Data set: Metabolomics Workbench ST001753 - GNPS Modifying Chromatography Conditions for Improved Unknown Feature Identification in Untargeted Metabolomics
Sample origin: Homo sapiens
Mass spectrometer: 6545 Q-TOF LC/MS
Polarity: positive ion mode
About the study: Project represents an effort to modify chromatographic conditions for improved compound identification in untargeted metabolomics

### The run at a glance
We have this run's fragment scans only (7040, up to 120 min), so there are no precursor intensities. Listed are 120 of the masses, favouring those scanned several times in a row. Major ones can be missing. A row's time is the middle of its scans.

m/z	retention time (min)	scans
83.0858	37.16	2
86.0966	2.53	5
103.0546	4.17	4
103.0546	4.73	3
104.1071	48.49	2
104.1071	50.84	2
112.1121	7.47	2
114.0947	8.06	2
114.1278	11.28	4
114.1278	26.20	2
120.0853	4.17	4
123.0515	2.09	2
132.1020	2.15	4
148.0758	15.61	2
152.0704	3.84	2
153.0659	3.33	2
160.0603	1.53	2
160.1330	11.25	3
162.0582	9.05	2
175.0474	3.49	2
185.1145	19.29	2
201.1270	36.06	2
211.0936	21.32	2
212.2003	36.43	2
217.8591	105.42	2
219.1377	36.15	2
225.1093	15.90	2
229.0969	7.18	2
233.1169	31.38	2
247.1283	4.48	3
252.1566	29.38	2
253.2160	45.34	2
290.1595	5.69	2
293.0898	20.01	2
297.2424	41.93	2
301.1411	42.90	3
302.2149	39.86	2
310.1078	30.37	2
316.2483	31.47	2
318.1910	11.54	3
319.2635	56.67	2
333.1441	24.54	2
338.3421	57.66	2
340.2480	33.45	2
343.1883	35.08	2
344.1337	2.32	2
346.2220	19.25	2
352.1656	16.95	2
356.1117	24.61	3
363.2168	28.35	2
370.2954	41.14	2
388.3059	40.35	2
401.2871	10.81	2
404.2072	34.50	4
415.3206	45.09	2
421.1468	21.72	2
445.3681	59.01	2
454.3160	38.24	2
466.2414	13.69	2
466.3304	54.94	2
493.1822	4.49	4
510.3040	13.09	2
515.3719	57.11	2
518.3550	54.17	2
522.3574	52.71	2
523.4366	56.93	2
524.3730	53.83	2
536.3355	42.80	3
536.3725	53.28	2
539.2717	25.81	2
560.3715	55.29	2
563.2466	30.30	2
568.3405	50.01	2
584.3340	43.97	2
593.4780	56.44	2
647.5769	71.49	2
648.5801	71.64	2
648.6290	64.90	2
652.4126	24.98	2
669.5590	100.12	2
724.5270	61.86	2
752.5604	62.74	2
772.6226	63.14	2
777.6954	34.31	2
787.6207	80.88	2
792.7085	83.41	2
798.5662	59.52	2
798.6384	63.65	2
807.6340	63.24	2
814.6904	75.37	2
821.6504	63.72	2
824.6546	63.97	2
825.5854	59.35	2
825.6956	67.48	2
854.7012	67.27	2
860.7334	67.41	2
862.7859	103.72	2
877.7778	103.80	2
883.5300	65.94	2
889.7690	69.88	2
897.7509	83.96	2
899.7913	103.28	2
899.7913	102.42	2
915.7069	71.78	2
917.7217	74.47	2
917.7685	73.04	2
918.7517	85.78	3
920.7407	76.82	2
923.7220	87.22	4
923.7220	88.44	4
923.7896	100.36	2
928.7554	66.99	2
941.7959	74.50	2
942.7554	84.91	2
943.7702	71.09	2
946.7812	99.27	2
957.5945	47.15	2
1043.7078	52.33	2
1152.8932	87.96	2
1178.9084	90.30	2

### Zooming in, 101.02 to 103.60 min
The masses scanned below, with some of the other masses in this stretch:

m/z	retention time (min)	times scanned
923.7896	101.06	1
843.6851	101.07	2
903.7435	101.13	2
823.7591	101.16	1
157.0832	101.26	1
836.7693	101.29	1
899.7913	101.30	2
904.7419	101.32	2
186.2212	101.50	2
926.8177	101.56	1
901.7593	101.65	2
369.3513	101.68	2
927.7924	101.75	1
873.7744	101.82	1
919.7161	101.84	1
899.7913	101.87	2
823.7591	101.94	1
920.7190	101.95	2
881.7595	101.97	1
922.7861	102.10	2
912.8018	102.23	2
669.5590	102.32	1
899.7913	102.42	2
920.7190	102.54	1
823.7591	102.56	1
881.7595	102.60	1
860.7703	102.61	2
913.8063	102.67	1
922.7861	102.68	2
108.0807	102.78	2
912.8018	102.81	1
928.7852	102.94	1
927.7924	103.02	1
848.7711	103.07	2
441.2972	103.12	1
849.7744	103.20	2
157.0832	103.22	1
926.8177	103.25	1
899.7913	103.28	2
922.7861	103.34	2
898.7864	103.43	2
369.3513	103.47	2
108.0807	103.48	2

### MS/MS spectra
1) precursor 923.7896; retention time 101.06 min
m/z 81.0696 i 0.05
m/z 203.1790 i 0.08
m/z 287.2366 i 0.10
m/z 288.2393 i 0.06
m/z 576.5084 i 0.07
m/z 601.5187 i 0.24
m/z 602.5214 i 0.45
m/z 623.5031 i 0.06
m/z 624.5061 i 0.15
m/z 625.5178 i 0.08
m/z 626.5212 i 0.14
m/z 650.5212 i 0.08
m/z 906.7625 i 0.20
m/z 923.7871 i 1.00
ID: Neutral losses: NH3 to 906.7625. Fragments with one fitting formula: 81.0696 C6H9+.

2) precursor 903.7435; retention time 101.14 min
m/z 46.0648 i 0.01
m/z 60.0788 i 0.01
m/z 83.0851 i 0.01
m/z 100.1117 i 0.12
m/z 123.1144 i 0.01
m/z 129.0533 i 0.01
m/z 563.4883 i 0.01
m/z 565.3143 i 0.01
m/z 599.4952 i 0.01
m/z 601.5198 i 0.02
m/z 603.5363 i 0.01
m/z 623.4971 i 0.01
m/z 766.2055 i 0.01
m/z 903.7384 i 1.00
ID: Ion formula C57H100NaO6+; adduct and structure open. This ion alone may not settle the call.

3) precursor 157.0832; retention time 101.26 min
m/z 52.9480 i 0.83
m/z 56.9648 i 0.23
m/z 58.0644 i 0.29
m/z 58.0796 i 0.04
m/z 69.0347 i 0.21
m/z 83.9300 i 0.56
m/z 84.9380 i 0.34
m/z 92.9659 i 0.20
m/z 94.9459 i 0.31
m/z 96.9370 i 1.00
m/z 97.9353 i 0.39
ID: Likely inorganic or metal-containing ion. (p = 0.80)

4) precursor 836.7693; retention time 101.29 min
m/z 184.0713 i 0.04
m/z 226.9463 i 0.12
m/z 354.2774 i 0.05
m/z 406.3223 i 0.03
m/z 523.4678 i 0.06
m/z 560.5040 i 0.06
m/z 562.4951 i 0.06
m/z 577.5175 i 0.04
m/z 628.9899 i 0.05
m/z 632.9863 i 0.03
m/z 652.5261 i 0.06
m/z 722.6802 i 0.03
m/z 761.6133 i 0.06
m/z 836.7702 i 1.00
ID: The ion is best explained as C52H102NO6+.
Annotated peaks:
- m/z 354.2774 C24H36NO+
- m/z 406.3223 C29H42O+•
- m/z 562.4951 C36H66O4+•
- m/z 577.5175 C37H69O4+
- m/z 722.6802 C49H88NO2+
- m/z 836.7702 C52H102NO6+ precursor

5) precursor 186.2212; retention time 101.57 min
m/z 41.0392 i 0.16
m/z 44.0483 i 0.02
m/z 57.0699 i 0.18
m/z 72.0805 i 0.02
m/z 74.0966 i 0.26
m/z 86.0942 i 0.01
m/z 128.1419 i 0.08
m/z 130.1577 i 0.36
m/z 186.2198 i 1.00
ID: Ion formula C12H28N+; adduct and structure open. (p = 1.00). Class: Organonitrogen compounds.
Annotated peaks:
- m/z 41.0392 C3H5+
- m/z 57.0699 C4H9+
- m/z 72.0805 C4H10N+
- m/z 74.0966 C4H12N+
- m/z 186.2198 C12H28N+ precursor

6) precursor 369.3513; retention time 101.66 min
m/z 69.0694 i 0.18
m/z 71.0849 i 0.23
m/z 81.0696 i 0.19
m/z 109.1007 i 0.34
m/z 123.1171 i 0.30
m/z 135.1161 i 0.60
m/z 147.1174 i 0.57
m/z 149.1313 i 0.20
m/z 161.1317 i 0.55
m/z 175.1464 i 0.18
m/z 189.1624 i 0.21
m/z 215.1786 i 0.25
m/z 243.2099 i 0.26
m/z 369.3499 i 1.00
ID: [M+H-2H2O]+ of C27H48O2; a weak lead is 5-beta-cholestan-3-beta,6-beta-diol, CC(C)CCCC(C)C1CCC2C3CC(O)C4CC(O)CCC4(C)C3CCC12C or something close to it. (p = 0.66). Class: Steroids and steroid derivatives.
Annotated peaks:
- m/z 69.0694 C5H9+
- m/z 71.0849 C5H11+
- m/z 81.0696 C6H9+
- m/z 109.1007 C8H13+
- m/z 123.1171 C9H15+
- m/z 135.1161 C10H15+
- m/z 147.1174 C11H15+
- m/z 149.1313 C11H17+
- m/z 161.1317 C12H17+
- m/z 189.1624 C14H21+
- m/z 215.1786 C16H23+
- m/z 243.2099 C18H27+
- m/z 369.3499 C27H45+ precursor

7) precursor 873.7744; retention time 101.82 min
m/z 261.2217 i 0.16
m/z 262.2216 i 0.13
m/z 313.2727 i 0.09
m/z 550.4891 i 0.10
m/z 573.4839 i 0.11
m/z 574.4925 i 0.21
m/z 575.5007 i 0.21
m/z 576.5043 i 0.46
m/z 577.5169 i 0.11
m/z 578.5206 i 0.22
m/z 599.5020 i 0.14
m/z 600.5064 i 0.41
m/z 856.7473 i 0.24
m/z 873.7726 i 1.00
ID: Neutral losses: NH3 to 856.7473.

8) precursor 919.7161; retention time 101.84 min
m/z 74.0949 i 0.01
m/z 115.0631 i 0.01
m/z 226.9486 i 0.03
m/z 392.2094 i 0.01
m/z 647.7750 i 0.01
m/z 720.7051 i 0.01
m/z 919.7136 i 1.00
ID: Tentative composition C57H100KO6+. This ion alone may not settle the call.

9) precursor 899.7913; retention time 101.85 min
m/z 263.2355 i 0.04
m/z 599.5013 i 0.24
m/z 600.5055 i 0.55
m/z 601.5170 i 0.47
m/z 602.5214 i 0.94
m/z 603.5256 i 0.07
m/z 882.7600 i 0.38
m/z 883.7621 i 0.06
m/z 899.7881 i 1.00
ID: Ion formula C57H104NO6+; adduct and structure open. The selected precursor is its M+1 isotope peak.

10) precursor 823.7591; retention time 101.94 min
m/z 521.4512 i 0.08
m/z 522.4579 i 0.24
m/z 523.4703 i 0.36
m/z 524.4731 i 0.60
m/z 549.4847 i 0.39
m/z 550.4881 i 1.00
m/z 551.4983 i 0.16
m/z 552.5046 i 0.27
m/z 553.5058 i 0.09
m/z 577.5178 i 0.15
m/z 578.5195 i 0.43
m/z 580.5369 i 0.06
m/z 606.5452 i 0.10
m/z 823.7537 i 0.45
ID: Ion formula C51H100NO6+; adduct and structure open. The selected precursor is its M+1 isotope peak.

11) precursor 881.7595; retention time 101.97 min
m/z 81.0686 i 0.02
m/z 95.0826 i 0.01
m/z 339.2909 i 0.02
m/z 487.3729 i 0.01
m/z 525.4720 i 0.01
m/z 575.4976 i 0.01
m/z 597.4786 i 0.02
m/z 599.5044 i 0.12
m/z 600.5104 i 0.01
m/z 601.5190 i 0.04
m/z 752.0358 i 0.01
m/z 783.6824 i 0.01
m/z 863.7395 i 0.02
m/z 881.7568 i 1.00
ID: Tentative composition C57H101O6+.
Annotated peaks:
- m/z 599.5044 C39H67O4+
- m/z 601.5190 C39H69O4+
- m/z 783.6824 C51H91O5+ (C6H10O lost)
- m/z 881.7568 C57H101O6+ precursor

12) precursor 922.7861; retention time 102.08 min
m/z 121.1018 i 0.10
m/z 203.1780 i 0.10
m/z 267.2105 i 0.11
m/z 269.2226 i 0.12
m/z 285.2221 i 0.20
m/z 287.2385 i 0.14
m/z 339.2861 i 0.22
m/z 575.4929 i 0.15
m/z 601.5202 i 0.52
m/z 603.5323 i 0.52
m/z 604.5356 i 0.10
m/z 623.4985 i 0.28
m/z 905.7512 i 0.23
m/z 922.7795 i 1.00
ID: Tentative composition C59H104NO6+. The call may need more than this one scan.

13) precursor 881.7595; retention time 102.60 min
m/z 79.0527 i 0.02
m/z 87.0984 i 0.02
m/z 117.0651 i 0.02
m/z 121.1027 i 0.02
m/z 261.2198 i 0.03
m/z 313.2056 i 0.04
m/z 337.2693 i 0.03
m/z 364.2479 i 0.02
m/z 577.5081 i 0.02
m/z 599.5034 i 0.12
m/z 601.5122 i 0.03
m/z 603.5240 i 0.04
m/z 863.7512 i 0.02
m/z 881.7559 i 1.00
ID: Tentative composition C57H101O6+.

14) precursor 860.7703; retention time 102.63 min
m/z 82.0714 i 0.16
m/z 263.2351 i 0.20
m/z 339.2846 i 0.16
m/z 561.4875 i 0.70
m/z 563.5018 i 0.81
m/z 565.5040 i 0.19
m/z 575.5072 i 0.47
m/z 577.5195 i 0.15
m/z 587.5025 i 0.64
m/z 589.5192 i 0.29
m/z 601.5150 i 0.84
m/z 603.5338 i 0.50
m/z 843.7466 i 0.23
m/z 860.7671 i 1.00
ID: Ion formula C54H102NO6+; adduct and structure open. (p = 1.00). Class: Glycerolipids.
Annotated peaks:
- m/z 263.2351 C18H31O+
- m/z 561.4875 C36H65O4+
- m/z 563.5018 C36H67O4+
- m/z 577.5195 C37H69O4+
- m/z 587.5025 C38H67O4+
- m/z 589.5192 C38H69O4+
- m/z 601.5150 C39H69O4+
- m/z 603.5338 C39H71O4+
- m/z 860.7671 C54H102NO6+ precursor

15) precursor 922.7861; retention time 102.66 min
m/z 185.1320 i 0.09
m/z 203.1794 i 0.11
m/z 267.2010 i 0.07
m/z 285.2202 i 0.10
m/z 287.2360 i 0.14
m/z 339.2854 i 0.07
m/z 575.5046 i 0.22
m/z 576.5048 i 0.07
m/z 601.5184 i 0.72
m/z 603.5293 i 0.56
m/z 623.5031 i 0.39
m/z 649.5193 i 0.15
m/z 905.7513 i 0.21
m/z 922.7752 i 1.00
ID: Ion formula C59H104NO6+; adduct and structure open. (p = 1.00). Class: Glycerolipids.
Annotated peaks:
- m/z 185.1320 C14H17+
- m/z 203.1794 C15H23+
- m/z 285.2202 C20H29O+
- m/z 287.2360 C20H31O+
- m/z 601.5184 C39H69O4+
- m/z 623.5031 C41H67O4+
- m/z 649.5193 C43H69O4+
- m/z 922.7752 C59H104NO6+ precursor

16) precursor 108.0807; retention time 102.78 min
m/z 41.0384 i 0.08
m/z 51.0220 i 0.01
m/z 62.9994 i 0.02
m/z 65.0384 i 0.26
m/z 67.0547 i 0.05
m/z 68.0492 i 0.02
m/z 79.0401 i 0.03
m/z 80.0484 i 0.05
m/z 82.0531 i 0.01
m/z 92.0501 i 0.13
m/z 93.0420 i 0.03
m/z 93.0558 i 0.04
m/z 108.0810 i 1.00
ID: Tentative composition C7H10N+. The call may need more than this one scan. (p = 0.84).
Possible structures for C7H9N [M+H]+ (probability):
- 2,6-Dimethylpyridine, Cc1cccc(C)n1, p=0.43
- 2,4-Lutidine, Cc1ccnc(C)c1, p=0.11
- not listed, p=0.46
Annotated peaks:
- m/z 41.0384 C3H5+ (C4H5N lost)
- m/z 51.0220 C4H3+ (C3H7N lost)
- m/z 65.0384 C5H5+ (C2H5N lost)
- m/z 67.0547 C5H7+ (C2H3N lost)
- m/z 68.0492 C4H6N+ (C3H4 lost)
- m/z 80.0484 C5H6N+ (C2H4 lost)
- m/z 92.0501 C6H6N+ (CH4 lost)
- m/z 108.0810 C7H10N+ precursor

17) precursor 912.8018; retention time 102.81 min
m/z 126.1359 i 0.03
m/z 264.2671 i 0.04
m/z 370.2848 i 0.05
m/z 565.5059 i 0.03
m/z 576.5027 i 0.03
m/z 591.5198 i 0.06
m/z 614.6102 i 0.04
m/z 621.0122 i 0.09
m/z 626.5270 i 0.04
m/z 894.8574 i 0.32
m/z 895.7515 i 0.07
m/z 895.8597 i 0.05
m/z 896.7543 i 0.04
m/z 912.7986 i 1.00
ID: Tentative composition C58H106NO6+.

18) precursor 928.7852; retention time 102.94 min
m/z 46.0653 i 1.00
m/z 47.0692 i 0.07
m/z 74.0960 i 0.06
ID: Fragments with one fitting formula: 74.0960 C4H12N+, 46.0653 C2H8N+.

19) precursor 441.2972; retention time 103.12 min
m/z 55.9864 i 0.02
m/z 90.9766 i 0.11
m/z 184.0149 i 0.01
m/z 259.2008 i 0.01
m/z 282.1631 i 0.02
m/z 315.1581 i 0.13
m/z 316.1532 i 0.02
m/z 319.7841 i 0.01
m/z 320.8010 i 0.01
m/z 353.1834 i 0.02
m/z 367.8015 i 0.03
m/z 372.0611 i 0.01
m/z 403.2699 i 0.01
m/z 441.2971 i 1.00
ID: Ion formula C26H42NaO4+; adduct and structure open. This ion alone may not settle the call.

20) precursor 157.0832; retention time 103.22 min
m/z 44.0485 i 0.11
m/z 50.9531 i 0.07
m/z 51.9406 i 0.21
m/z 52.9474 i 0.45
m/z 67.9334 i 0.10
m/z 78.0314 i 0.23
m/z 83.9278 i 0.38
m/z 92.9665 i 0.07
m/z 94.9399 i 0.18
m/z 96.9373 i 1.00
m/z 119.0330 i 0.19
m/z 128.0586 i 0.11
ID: Likely inorganic or metal-containing ion. (p = 0.80)

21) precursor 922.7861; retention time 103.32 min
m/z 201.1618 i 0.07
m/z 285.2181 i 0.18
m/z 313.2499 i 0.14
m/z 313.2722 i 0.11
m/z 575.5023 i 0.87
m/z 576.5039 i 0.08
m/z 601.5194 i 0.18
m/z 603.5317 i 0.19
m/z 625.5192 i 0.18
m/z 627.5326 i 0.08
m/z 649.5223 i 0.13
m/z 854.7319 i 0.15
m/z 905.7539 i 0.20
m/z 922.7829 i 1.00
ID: [M+NH4]+ of TG 56:7, C59H100O6 (rule-based lipid annotation). Only the total of carbons and double bonds is known.
Annotated peaks:
- m/z 313.2722 C19H37O3+
- m/z 575.5023 C37H67O4+
- m/z 601.5194 C39H69O4+
- m/z 603.5317 C39H71O4+
- m/z 625.5192 C41H69O4+
- m/z 627.5326 C41H71O4+
- m/z 854.7319 C55H98O6+•
- m/z 905.7539 C59H101O6+ (NH3 lost)
- m/z 922.7829 C59H104NO6+ precursor

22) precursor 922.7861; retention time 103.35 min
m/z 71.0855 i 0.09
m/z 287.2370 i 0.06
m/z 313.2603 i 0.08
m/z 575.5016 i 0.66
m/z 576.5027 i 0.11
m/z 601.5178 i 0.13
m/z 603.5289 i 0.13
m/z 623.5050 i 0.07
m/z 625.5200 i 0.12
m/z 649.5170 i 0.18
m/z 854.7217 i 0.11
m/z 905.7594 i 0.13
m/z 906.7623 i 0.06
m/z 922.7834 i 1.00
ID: [M+NH4]+ of TG 56:7, C59H100O6 (rule-based lipid annotation). Sum composition; the individual chains are not resolved.
Annotated peaks:
- m/z 71.0855 C5H11+
- m/z 287.2370 C20H31O+
- m/z 575.5016 C37H67O4+
- m/z 601.5178 C39H69O4+
- m/z 623.5050 C41H67O4+
- m/z 625.5200 C41H69O4+
- m/z 649.5170 C43H69O4+
- m/z 854.7217 C54H96NO6+ (C5H8 lost)
- m/z 905.7594 C59H101O6+ (NH3 lost)
- m/z 922.7834 C59H104NO6+ precursor

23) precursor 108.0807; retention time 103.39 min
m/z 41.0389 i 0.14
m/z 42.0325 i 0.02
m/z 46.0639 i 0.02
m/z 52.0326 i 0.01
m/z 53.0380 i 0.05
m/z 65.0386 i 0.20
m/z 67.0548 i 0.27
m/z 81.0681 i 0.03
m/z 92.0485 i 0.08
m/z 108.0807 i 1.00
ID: Formula C7H9N, ion [M+H]+. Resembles 2,6-Dimethylpyridine (Cc1cccc(C)n1) but not peak for peak; possibly an isomer.
Annotated peaks:
- m/z 41.0389 C3H5+ (C4H5N lost)
- m/z 65.0386 C5H5+ (C2H5N lost)
- m/z 67.0548 C5H7+ (C2H3N lost)
- m/z 92.0485 C6H6N+ (CH4 lost)
- m/z 108.0807 C7H10N+ precursor

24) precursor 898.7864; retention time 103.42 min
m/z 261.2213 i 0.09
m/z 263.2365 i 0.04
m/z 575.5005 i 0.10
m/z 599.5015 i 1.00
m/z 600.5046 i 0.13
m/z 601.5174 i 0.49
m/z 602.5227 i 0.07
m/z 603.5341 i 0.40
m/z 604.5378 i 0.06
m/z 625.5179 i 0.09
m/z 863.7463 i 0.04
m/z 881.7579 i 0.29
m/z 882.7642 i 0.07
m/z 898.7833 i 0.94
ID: Level 3: TG 54:5 | C57H100O6 | [M+NH4]+.
Annotated peaks:
- m/z 261.2213 C18H29O+
- m/z 575.5005 C37H67O4+
- m/z 599.5015 C39H67O4+
- m/z 601.5174 C39H69O4+
- m/z 603.5341 C39H71O4+
- m/z 625.5179 C41H69O4+
- m/z 881.7579 C57H101O6+ (NH3 lost)
- m/z 898.7833 C57H104NO6+ precursor

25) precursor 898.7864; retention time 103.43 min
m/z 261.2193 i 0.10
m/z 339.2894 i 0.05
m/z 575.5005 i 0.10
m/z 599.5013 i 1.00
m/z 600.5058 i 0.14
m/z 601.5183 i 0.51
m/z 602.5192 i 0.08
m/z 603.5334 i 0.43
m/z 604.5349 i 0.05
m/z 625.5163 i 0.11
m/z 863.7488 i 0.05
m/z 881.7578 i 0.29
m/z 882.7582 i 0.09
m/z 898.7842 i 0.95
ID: Lipid: TG 54:5 (C57H100O6, [M+NH4]+).
Annotated peaks:
- m/z 339.2894 C21H39O3+
- m/z 575.5005 C37H67O4+
- m/z 599.5013 C39H67O4+
- m/z 601.5183 C39H69O4+
- m/z 603.5334 C39H71O4+
- m/z 625.5163 C41H69O4+
- m/z 863.7488 C57H99O5+ (H2O + NH3 lost)
- m/z 881.7578 C57H101O6+ (NH3 lost)
- m/z 898.7842 C57H104NO6+ precursor

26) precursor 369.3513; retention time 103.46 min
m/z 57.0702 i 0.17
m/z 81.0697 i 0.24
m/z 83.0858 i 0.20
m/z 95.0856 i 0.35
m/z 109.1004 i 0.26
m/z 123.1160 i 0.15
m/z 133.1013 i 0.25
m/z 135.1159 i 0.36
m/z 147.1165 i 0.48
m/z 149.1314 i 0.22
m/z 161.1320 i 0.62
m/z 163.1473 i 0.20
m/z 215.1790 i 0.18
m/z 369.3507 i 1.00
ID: Ion formula C27H45+; adduct and structure open. (p = 1.00). Class: Steroids and steroid derivatives.
Annotated peaks:
- m/z 57.0702 C4H9+
- m/z 81.0697 C6H9+
- m/z 83.0858 C6H11+
- m/z 95.0856 C7H11+
- m/z 109.1004 C8H13+
- m/z 123.1160 C9H15+
- m/z 133.1013 C10H13+
- m/z 135.1159 C10H15+
- m/z 147.1165 C11H15+
- m/z 149.1314 C11H17+
- m/z 161.1320 C12H17+
- m/z 163.1473 C12H19+
- m/z 215.1790 C16H23+
- m/z 369.3507 C27H45+ precursor

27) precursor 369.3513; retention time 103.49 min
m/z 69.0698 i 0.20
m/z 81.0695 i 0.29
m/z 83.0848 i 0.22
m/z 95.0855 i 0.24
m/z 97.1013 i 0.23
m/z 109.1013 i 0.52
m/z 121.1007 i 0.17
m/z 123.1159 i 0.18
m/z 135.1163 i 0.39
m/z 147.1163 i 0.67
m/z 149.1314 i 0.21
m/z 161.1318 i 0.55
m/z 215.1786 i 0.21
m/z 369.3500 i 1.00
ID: Ion formula C27H45+; adduct and structure open. (p = 1.00). Class: Steroids and steroid derivatives.
Annotated peaks:
- m/z 69.0698 C5H9+
- m/z 81.0695 C6H9+
- m/z 83.0848 C6H11+
- m/z 95.0855 C7H11+
- m/z 97.1013 C7H13+
- m/z 109.1013 C8H13+
- m/z 121.1007 C9H13+
- m/z 123.1159 C9H15+
- m/z 135.1163 C10H15+
- m/z 147.1163 C11H15+
- m/z 149.1314 C11H17+
- m/z 161.1318 C12H17+
- m/z 215.1786 C16H23+
- m/z 369.3500 C27H45+ precursor

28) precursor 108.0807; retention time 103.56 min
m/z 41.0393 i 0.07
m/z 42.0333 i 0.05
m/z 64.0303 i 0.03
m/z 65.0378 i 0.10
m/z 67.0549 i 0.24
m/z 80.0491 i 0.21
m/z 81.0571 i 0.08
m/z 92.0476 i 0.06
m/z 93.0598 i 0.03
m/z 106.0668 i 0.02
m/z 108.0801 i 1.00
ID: Ion formula C7H10N+; adduct and structure open. (p = 1.00). Class: Pyridines and derivatives.
Annotated peaks:
- m/z 41.0393 C3H5+ (C4H5N lost)
- m/z 42.0333 C2H4N+ (C5H6 lost)
- m/z 64.0303 C5H4+•
- m/z 65.0378 C5H5+ (C2H5N lost)
- m/z 67.0549 C5H7+ (C2H3N lost)
- m/z 80.0491 C5H6N+ (C2H4 lost)
- m/z 108.0801 C7H10N+ precursor

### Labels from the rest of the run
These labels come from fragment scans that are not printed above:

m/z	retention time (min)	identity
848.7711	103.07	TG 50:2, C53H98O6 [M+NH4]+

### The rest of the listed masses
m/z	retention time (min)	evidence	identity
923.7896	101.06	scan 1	unknown
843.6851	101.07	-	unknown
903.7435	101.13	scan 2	probably C57H100NaO6+
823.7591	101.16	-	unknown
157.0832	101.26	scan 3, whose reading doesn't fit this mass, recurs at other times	unknown (perhaps background, or a peak's tail)
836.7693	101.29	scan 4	C52H102NO6+
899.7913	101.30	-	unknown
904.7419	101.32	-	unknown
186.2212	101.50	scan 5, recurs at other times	C12H28N+ (perhaps background, or a peak's tail)
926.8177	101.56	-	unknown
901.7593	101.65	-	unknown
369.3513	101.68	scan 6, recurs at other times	tentatively 5-beta-cholestan-3-beta,6-beta-diol or an isomer, C27H48O2 [M+H-2H2O]+ (perhaps background, or a peak's tail)
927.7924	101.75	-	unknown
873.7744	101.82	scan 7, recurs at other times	unknown (perhaps background, or a peak's tail)
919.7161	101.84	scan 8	tentatively C57H100KO6+
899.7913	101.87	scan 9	perhaps an isotope peak of C57H104NO6+
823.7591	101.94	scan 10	perhaps an isotope peak of C51H100NO6+
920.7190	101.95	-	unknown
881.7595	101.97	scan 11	tentatively C57H101O6+
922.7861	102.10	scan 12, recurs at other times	tentatively C59H104NO6+ (perhaps background, or a peak's tail)
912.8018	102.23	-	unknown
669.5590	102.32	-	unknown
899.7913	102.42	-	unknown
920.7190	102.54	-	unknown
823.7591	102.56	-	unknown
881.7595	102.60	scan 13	tentatively C57H101O6+
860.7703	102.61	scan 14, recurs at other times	C54H102NO6+ (perhaps background, or a peak's tail)
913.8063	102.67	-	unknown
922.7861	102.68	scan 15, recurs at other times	C59H104NO6+ (perhaps background, or a peak's tail)
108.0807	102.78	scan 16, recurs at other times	tentatively C7H10N+ (perhaps background, or a peak's tail)
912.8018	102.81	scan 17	tentatively C58H106NO6+
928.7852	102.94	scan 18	unknown
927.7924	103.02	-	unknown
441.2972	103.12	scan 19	probably C26H42NaO4+
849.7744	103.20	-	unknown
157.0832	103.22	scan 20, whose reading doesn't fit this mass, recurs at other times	unknown (perhaps background, or a peak's tail)
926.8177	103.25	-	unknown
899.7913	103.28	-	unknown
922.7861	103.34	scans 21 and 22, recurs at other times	TG 56:7, C59H100O6 [M+NH4]+ (perhaps background, or a peak's tail)
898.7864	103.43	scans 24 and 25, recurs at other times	TG 54:5, C57H100O6 [M+NH4]+ (perhaps background, or a peak's tail)
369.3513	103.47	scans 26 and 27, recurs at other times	C27H45+ (perhaps background, or a peak's tail)
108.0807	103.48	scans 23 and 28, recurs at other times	tentatively 2,6-Dimethylpyridine or an isomer, C7H9N [M+H]+, usually a lab contaminant (perhaps background, or a peak's tail)